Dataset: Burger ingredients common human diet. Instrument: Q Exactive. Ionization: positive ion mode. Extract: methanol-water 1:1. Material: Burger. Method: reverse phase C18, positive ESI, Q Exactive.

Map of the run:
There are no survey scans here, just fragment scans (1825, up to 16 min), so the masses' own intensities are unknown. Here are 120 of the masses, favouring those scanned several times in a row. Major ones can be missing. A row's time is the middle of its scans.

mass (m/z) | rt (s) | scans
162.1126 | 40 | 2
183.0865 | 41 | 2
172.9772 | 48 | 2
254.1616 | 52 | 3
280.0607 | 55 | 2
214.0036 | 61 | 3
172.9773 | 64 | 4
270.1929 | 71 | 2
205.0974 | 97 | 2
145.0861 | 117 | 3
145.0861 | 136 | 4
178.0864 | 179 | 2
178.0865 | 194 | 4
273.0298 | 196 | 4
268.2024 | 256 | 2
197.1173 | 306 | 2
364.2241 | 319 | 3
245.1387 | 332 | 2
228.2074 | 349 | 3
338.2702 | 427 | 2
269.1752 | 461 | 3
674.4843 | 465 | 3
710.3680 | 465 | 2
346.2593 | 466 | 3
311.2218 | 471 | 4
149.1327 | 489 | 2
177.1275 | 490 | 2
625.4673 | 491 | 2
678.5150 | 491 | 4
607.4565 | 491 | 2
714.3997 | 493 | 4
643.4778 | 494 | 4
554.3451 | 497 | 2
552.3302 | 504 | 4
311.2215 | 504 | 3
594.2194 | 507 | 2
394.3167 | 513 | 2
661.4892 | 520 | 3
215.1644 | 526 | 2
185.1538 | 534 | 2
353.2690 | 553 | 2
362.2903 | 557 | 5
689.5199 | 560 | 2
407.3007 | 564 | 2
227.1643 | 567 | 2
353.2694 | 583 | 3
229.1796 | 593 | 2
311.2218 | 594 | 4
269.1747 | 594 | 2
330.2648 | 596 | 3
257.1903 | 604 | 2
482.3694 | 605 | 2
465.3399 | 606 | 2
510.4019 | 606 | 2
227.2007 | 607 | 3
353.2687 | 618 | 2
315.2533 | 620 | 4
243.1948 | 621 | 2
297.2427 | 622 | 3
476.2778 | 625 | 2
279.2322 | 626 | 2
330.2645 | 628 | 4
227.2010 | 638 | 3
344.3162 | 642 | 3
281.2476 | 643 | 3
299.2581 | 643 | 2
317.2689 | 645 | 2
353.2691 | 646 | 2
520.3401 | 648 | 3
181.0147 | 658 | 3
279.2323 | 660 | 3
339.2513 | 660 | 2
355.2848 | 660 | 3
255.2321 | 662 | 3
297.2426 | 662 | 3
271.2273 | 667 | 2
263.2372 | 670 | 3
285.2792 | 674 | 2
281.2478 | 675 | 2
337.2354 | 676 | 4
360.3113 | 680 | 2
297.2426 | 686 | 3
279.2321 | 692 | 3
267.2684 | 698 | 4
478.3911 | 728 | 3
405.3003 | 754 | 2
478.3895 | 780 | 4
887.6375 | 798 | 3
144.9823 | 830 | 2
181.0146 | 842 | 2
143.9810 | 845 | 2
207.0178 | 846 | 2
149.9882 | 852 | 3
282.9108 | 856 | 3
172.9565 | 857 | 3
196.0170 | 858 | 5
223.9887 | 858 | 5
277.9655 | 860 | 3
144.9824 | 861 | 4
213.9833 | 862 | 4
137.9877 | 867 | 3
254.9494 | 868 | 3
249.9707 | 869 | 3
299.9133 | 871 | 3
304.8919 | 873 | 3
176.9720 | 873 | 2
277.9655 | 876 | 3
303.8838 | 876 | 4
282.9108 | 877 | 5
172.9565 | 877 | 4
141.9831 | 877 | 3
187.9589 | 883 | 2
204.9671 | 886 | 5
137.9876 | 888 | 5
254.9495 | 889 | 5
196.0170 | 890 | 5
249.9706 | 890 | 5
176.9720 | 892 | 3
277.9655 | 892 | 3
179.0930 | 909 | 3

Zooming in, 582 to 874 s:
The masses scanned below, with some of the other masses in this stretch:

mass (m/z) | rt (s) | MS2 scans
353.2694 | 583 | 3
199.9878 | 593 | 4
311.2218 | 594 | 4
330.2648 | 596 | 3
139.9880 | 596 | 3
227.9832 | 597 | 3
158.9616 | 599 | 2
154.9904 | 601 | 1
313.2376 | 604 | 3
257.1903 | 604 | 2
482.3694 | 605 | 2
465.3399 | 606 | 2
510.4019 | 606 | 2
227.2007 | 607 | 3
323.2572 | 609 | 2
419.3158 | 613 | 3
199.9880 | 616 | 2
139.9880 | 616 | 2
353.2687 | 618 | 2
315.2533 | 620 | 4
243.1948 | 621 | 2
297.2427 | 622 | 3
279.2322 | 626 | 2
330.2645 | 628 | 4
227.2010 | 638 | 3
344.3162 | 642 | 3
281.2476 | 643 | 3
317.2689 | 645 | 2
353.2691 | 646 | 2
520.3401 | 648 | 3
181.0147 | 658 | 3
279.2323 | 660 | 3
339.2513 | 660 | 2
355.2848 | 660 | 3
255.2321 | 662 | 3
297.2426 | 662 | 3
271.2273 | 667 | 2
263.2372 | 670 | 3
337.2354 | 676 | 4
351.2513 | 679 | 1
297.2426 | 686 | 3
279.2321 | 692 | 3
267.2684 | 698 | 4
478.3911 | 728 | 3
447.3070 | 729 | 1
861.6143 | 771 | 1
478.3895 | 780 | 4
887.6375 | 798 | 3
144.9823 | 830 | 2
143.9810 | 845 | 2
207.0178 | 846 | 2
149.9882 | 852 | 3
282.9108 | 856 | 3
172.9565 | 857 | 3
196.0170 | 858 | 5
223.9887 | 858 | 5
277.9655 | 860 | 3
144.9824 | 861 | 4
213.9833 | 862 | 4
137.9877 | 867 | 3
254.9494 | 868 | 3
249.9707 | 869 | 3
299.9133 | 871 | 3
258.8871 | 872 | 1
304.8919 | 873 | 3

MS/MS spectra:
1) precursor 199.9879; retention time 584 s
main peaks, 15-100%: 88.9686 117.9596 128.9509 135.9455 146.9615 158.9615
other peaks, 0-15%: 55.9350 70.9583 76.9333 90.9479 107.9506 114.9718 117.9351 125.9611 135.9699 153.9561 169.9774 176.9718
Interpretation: Reads as inorganic or metal-containing ion.

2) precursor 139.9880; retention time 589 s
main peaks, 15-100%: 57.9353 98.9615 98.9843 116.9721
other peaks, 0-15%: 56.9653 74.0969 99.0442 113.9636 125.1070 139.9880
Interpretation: Reads as inorganic or metal-containing ion.

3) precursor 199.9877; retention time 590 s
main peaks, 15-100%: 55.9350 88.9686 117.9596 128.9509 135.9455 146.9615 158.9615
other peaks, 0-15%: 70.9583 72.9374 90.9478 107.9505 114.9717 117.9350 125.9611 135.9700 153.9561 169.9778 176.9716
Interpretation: Reads as inorganic or metal-containing ion.

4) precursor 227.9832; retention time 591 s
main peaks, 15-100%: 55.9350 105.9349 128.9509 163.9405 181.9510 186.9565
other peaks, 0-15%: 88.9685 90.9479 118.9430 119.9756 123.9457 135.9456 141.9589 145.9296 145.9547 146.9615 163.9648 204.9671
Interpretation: Reads as inorganic or metal-containing ion.

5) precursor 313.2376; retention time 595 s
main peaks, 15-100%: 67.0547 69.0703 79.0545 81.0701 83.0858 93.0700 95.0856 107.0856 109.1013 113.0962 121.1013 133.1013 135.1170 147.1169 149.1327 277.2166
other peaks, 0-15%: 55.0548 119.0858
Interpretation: Tentatively the lipid FA 18:1;O3 (C18H34O5, [M+H-H2O]+).
Peak formulas, by exact mass:
277.2166 C18H29O2+ (loss of 2 H2O)
149.1327 C11H17+ (loss of C7H16O4)
147.1169 C11H15+
135.1170 C10H15+ (loss of C8H18O4)
133.1013 C10H13+
121.1013 C9H13+ (loss of C9H20O4)
119.0858 C9H11+
113.0962 C7H13O+
109.1013 C8H13+
107.0856 C8H11+
95.0856 C7H11+
93.0700 C7H9+
83.0858 C6H11+
81.0701 C6H9+
79.0545 C6H7+
69.0703 C5H9+
67.0547 C5H7+
55.0548 C4H7+

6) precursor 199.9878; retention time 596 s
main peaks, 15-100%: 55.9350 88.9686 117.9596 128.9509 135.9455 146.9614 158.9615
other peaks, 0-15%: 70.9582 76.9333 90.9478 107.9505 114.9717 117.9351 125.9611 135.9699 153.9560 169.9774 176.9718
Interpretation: Reads as inorganic or metal-containing ion.

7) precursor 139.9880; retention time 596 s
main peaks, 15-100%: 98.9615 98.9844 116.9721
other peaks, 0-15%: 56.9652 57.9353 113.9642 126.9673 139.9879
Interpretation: Reads as inorganic or metal-containing ion.

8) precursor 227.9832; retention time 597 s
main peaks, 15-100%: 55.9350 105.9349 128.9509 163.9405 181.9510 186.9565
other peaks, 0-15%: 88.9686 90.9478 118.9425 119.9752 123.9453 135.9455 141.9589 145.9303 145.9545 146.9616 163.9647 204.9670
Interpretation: Reads as inorganic or metal-containing ion.

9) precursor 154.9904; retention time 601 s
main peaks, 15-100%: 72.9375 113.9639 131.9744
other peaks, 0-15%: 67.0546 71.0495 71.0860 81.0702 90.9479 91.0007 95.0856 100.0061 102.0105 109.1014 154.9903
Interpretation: Reads as inorganic or metal-containing ion.

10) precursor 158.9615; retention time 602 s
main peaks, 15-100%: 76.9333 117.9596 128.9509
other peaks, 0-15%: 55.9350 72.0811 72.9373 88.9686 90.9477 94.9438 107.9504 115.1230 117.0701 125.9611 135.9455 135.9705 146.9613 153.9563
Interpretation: Reads as salt cluster ion.

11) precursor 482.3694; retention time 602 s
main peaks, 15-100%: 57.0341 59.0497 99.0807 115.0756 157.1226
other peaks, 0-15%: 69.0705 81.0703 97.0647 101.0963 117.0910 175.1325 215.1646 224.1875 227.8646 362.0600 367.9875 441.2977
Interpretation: Likely formula C24H48O8 ([M+NH4]+, ion C24H52NO8+). Class: Organooxygen compounds.
Peak formulas, by exact mass:
215.1646 C12H23O3+
157.1226 C9H17O2+
117.0910 C6H13O2+
115.0756 C6H11O2+
101.0963 C6H13O+
99.0807 C6H11O+
81.0703 C6H9+
59.0497 C3H7O+
57.0341 C3H5O+
Possible structures for C24H48O8 [M+NH4]+ (probability):
C=CCOCC(C)OCC(C)OCC(C)OCC(C)OCC(C)OCC(C)OCC(C)O (in silico) (0.22)
none of these (0.78)

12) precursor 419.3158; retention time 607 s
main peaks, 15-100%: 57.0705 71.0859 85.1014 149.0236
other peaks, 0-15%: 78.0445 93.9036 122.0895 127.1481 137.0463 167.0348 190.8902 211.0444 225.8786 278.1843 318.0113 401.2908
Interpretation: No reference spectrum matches. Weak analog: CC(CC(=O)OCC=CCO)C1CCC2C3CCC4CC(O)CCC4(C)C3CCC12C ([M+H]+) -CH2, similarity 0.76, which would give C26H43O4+. Tentative formulas, best first: C26H43O4+, score 0.89. The first would be C26H42O4 as [M+H]+. If C26H43O4+: fragment formulas: 149.0236 C8H5O3+, 127.1481 C9H19+, 85.1014 C6H13+, 71.0859 C5H11+, 57.0705 C4H9+.

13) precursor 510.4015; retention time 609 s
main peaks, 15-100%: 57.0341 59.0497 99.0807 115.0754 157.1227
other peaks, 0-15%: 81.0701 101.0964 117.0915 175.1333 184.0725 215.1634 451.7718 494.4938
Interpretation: Likely formula C26H52O8 ([M+NH4]+, ion C26H56NO8+). Class: Organooxygen compounds.
Peak formulas, by exact mass:
175.1333 C9H19O3+
157.1227 C9H17O2+
117.0915 C6H13O2+
115.0754 C6H11O2+
101.0964 C6H13O+
99.0807 C6H11O+
81.0701 C6H9+
59.0497 C3H7O+
57.0341 C3H5O+
Possible structures for C26H52O8 [M+NH4]+ (probability):
C=CCOCC(C)OCC(C)OCC(C)OCC(C)OCC(C)OCC(C)OCC(C)OCC (in silico) (0.08)
C=CCOC(C)COC(C)COC(C)COC(C)COC(C)COC(C)COC(C)COCC (in silico) (0.04)
none of these (0.88)

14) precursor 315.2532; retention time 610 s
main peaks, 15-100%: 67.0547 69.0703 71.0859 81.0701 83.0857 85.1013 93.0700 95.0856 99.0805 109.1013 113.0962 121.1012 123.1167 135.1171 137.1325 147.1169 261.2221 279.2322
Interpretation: Likely formula C18H34O4 ([M+H]+, ion C18H35O4+). Class: Fatty Acyls.
Peak formulas, by exact mass:
279.2322 C18H31O2+ (loss of 2 H2O)
261.2221 C18H29O+ (loss of 3 H2O)
147.1169 C11H15+
137.1325 C10H17+ (loss of C8H18O4)
135.1171 C10H15+
123.1167 C9H15+ (loss of C9H20O4)
121.1012 C9H13+
113.0962 C7H13O+
109.1013 C8H13+
99.0805 C6H11O+
95.0856 C7H11+
93.0700 C7H9+
85.1013 C6H13+
83.0857 C6H11+
81.0701 C6H9+
71.0859 C5H11+
69.0703 C5H9+
67.0547 C5H7+

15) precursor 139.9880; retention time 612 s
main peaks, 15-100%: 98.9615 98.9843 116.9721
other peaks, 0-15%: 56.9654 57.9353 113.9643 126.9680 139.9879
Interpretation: Reads as inorganic or metal-containing ion.

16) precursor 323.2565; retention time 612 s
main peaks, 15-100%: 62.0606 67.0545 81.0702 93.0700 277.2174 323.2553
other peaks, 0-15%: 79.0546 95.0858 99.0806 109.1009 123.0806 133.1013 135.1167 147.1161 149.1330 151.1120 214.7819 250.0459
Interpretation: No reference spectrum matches. Formula: undetermined. Small ions: 151.1120 C10H15O+, 135.1167 C10H15+, 133.1013 C10H13+, 123.0806 C8H11O+, 109.1009 C8H13+, 99.0806 C6H11O+, 95.0858 C7H11+, 93.0700 C7H9+, 81.0702 C6H9+, 79.0546 C6H7+, 67.0545 C5H7+, 62.0606 C2H8NO+.

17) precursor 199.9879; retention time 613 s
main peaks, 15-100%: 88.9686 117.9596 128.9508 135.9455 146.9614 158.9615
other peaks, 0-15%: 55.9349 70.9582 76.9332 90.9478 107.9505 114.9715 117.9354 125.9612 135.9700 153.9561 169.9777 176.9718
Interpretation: Reads as inorganic or metal-containing ion.

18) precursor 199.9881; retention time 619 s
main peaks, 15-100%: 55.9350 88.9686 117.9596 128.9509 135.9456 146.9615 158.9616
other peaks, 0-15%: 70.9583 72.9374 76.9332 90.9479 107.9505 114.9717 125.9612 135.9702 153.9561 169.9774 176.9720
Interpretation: Reads as inorganic or metal-containing ion.

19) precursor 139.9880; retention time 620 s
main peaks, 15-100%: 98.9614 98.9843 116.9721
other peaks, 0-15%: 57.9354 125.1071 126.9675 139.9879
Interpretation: Reads as inorganic or metal-containing ion.

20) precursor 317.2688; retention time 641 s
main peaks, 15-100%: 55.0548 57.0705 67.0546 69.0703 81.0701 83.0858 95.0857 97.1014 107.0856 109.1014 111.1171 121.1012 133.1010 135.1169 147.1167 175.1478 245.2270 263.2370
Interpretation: Likely 9,10-Dihydroxystearic acid, CCCCCCCCC(O)C(O)CCCCCCCC(=O)O or a close isomer (C18H36O4, [M+H]+). Class: Fatty Acyls.
Peak formulas, by exact mass:
263.2370 C18H31O+ (loss of 3 H2O)
245.2270 C18H29+
147.1167 C11H15+
135.1169 C10H15+
133.1010 C10H13+
121.1012 C9H13+
111.1171 C8H15+
109.1014 C8H13+
107.0856 C8H11+
97.1014 C7H13+
95.0857 C7H11+
83.0858 C6H11+
81.0701 C6H9+
69.0703 C5H9+
67.0546 C5H7+
57.0705 C4H9+
55.0548 C4H7+

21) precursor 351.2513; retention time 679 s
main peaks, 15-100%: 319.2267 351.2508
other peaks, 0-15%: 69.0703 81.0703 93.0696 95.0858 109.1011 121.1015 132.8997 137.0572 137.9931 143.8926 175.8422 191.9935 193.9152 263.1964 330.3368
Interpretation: Best ion formula, uncertain: C19H36NaO4+. This ion alone may not settle the call.

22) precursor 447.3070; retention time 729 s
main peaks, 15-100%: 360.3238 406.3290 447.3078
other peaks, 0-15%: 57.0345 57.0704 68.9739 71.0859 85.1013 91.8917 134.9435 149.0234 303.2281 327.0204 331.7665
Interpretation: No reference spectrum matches. Formula: undetermined. Small ions: 85.1013 C6H13+, 71.0859 C5H11+, 57.0704 C4H9+.

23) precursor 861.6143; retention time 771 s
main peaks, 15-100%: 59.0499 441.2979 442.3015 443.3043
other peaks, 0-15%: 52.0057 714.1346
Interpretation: Best ion formula, uncertain: C52H84NaO8+. The selected precursor is its M+2 isotope peak.

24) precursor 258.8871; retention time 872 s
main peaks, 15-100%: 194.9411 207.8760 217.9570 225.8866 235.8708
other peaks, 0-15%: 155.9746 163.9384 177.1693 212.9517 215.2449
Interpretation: Likely iron adduct ion: Fe2C4H5NO5+.

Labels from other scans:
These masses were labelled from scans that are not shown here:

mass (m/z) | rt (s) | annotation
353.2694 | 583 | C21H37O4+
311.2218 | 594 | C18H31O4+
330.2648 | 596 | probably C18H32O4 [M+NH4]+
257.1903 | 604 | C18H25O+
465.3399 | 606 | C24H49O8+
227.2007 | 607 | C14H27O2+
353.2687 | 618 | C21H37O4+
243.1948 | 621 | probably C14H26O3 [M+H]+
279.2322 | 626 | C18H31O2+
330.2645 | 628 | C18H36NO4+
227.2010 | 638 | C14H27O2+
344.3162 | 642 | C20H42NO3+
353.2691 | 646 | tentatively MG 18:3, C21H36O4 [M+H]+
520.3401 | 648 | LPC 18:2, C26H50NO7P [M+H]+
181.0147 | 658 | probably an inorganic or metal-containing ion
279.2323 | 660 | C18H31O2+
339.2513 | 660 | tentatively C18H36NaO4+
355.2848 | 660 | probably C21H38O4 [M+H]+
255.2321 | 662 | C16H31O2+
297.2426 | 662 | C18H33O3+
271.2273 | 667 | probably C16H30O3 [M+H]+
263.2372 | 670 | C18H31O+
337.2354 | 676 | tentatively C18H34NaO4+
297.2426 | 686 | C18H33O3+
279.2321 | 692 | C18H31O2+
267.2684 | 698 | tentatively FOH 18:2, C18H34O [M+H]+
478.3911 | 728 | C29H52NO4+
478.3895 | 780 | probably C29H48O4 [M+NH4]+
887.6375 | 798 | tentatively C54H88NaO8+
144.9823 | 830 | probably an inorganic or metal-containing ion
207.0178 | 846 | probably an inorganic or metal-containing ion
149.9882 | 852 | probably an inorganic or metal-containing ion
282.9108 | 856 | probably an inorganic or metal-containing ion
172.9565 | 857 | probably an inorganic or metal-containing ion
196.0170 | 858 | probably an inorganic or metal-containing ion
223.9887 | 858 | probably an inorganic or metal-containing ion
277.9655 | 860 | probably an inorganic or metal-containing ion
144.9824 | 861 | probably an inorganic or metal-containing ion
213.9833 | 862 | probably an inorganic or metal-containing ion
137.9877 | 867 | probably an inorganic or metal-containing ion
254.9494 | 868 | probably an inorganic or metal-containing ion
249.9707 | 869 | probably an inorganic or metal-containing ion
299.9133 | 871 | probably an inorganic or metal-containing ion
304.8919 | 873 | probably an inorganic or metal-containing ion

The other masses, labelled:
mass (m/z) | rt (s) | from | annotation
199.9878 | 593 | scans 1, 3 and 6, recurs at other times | probably an inorganic or metal-containing ion (perhaps background, or a peak's tail)
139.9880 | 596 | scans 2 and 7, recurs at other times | probably an inorganic or metal-containing ion (perhaps background, or a peak's tail)
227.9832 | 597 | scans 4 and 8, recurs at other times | probably an inorganic or metal-containing ion (perhaps background, or a peak's tail)
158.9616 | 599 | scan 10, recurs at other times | probably a salt cluster ion (perhaps background, or a peak's tail)
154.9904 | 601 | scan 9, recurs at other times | probably an inorganic or metal-containing ion (perhaps background, or a peak's tail)
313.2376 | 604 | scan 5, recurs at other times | tentatively FA 18:1;O3, C18H34O5 [M+H-H2O]+ (perhaps background, or a peak's tail)
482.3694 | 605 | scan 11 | probably C24H48O8 [M+NH4]+, in a PEG-type series, so probably a contaminant
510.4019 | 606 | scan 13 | probably C26H52O8 [M+NH4]+
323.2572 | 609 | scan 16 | not assigned
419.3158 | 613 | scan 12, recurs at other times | not assigned (perhaps background, or a peak's tail)
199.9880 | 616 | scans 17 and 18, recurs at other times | probably an inorganic or metal-containing ion (perhaps background, or a peak's tail)
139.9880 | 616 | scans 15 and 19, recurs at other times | probably an inorganic or metal-containing ion (perhaps background, or a peak's tail)
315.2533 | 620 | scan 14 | probably C18H34O4 [M+H]+
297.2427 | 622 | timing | probably [M+H-H2O]+ of the molecule that gives 315.2533 (C18H34O4)
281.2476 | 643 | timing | probably [M+H-2H2O]+ of the molecule that gives 317.2689 (likely 9,10-Dihydroxystearic acid or an isomer)
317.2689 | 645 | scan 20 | likely 9,10-Dihydroxystearic acid or an isomer, C18H36O4 [M+H]+
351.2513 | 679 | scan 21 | tentatively C19H36NaO4+
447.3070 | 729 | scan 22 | not assigned
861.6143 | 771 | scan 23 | perhaps an isotope peak of C52H84NaO8+
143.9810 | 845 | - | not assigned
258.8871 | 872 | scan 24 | probably an iron adduct ion

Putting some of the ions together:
- At 620 s, 2 masses probably come from one molecule, C18H34O4: 315.2533 [M+H]+ and 297.2427 [M+H-H2O]+.
- At 645 s, 2 masses probably come from one molecule, likely 9,10-Dihydroxystearic acid or an isomer (C18H36O4): 317.2689 [M+H]+ and 281.2476 [M+H-2H2O]+.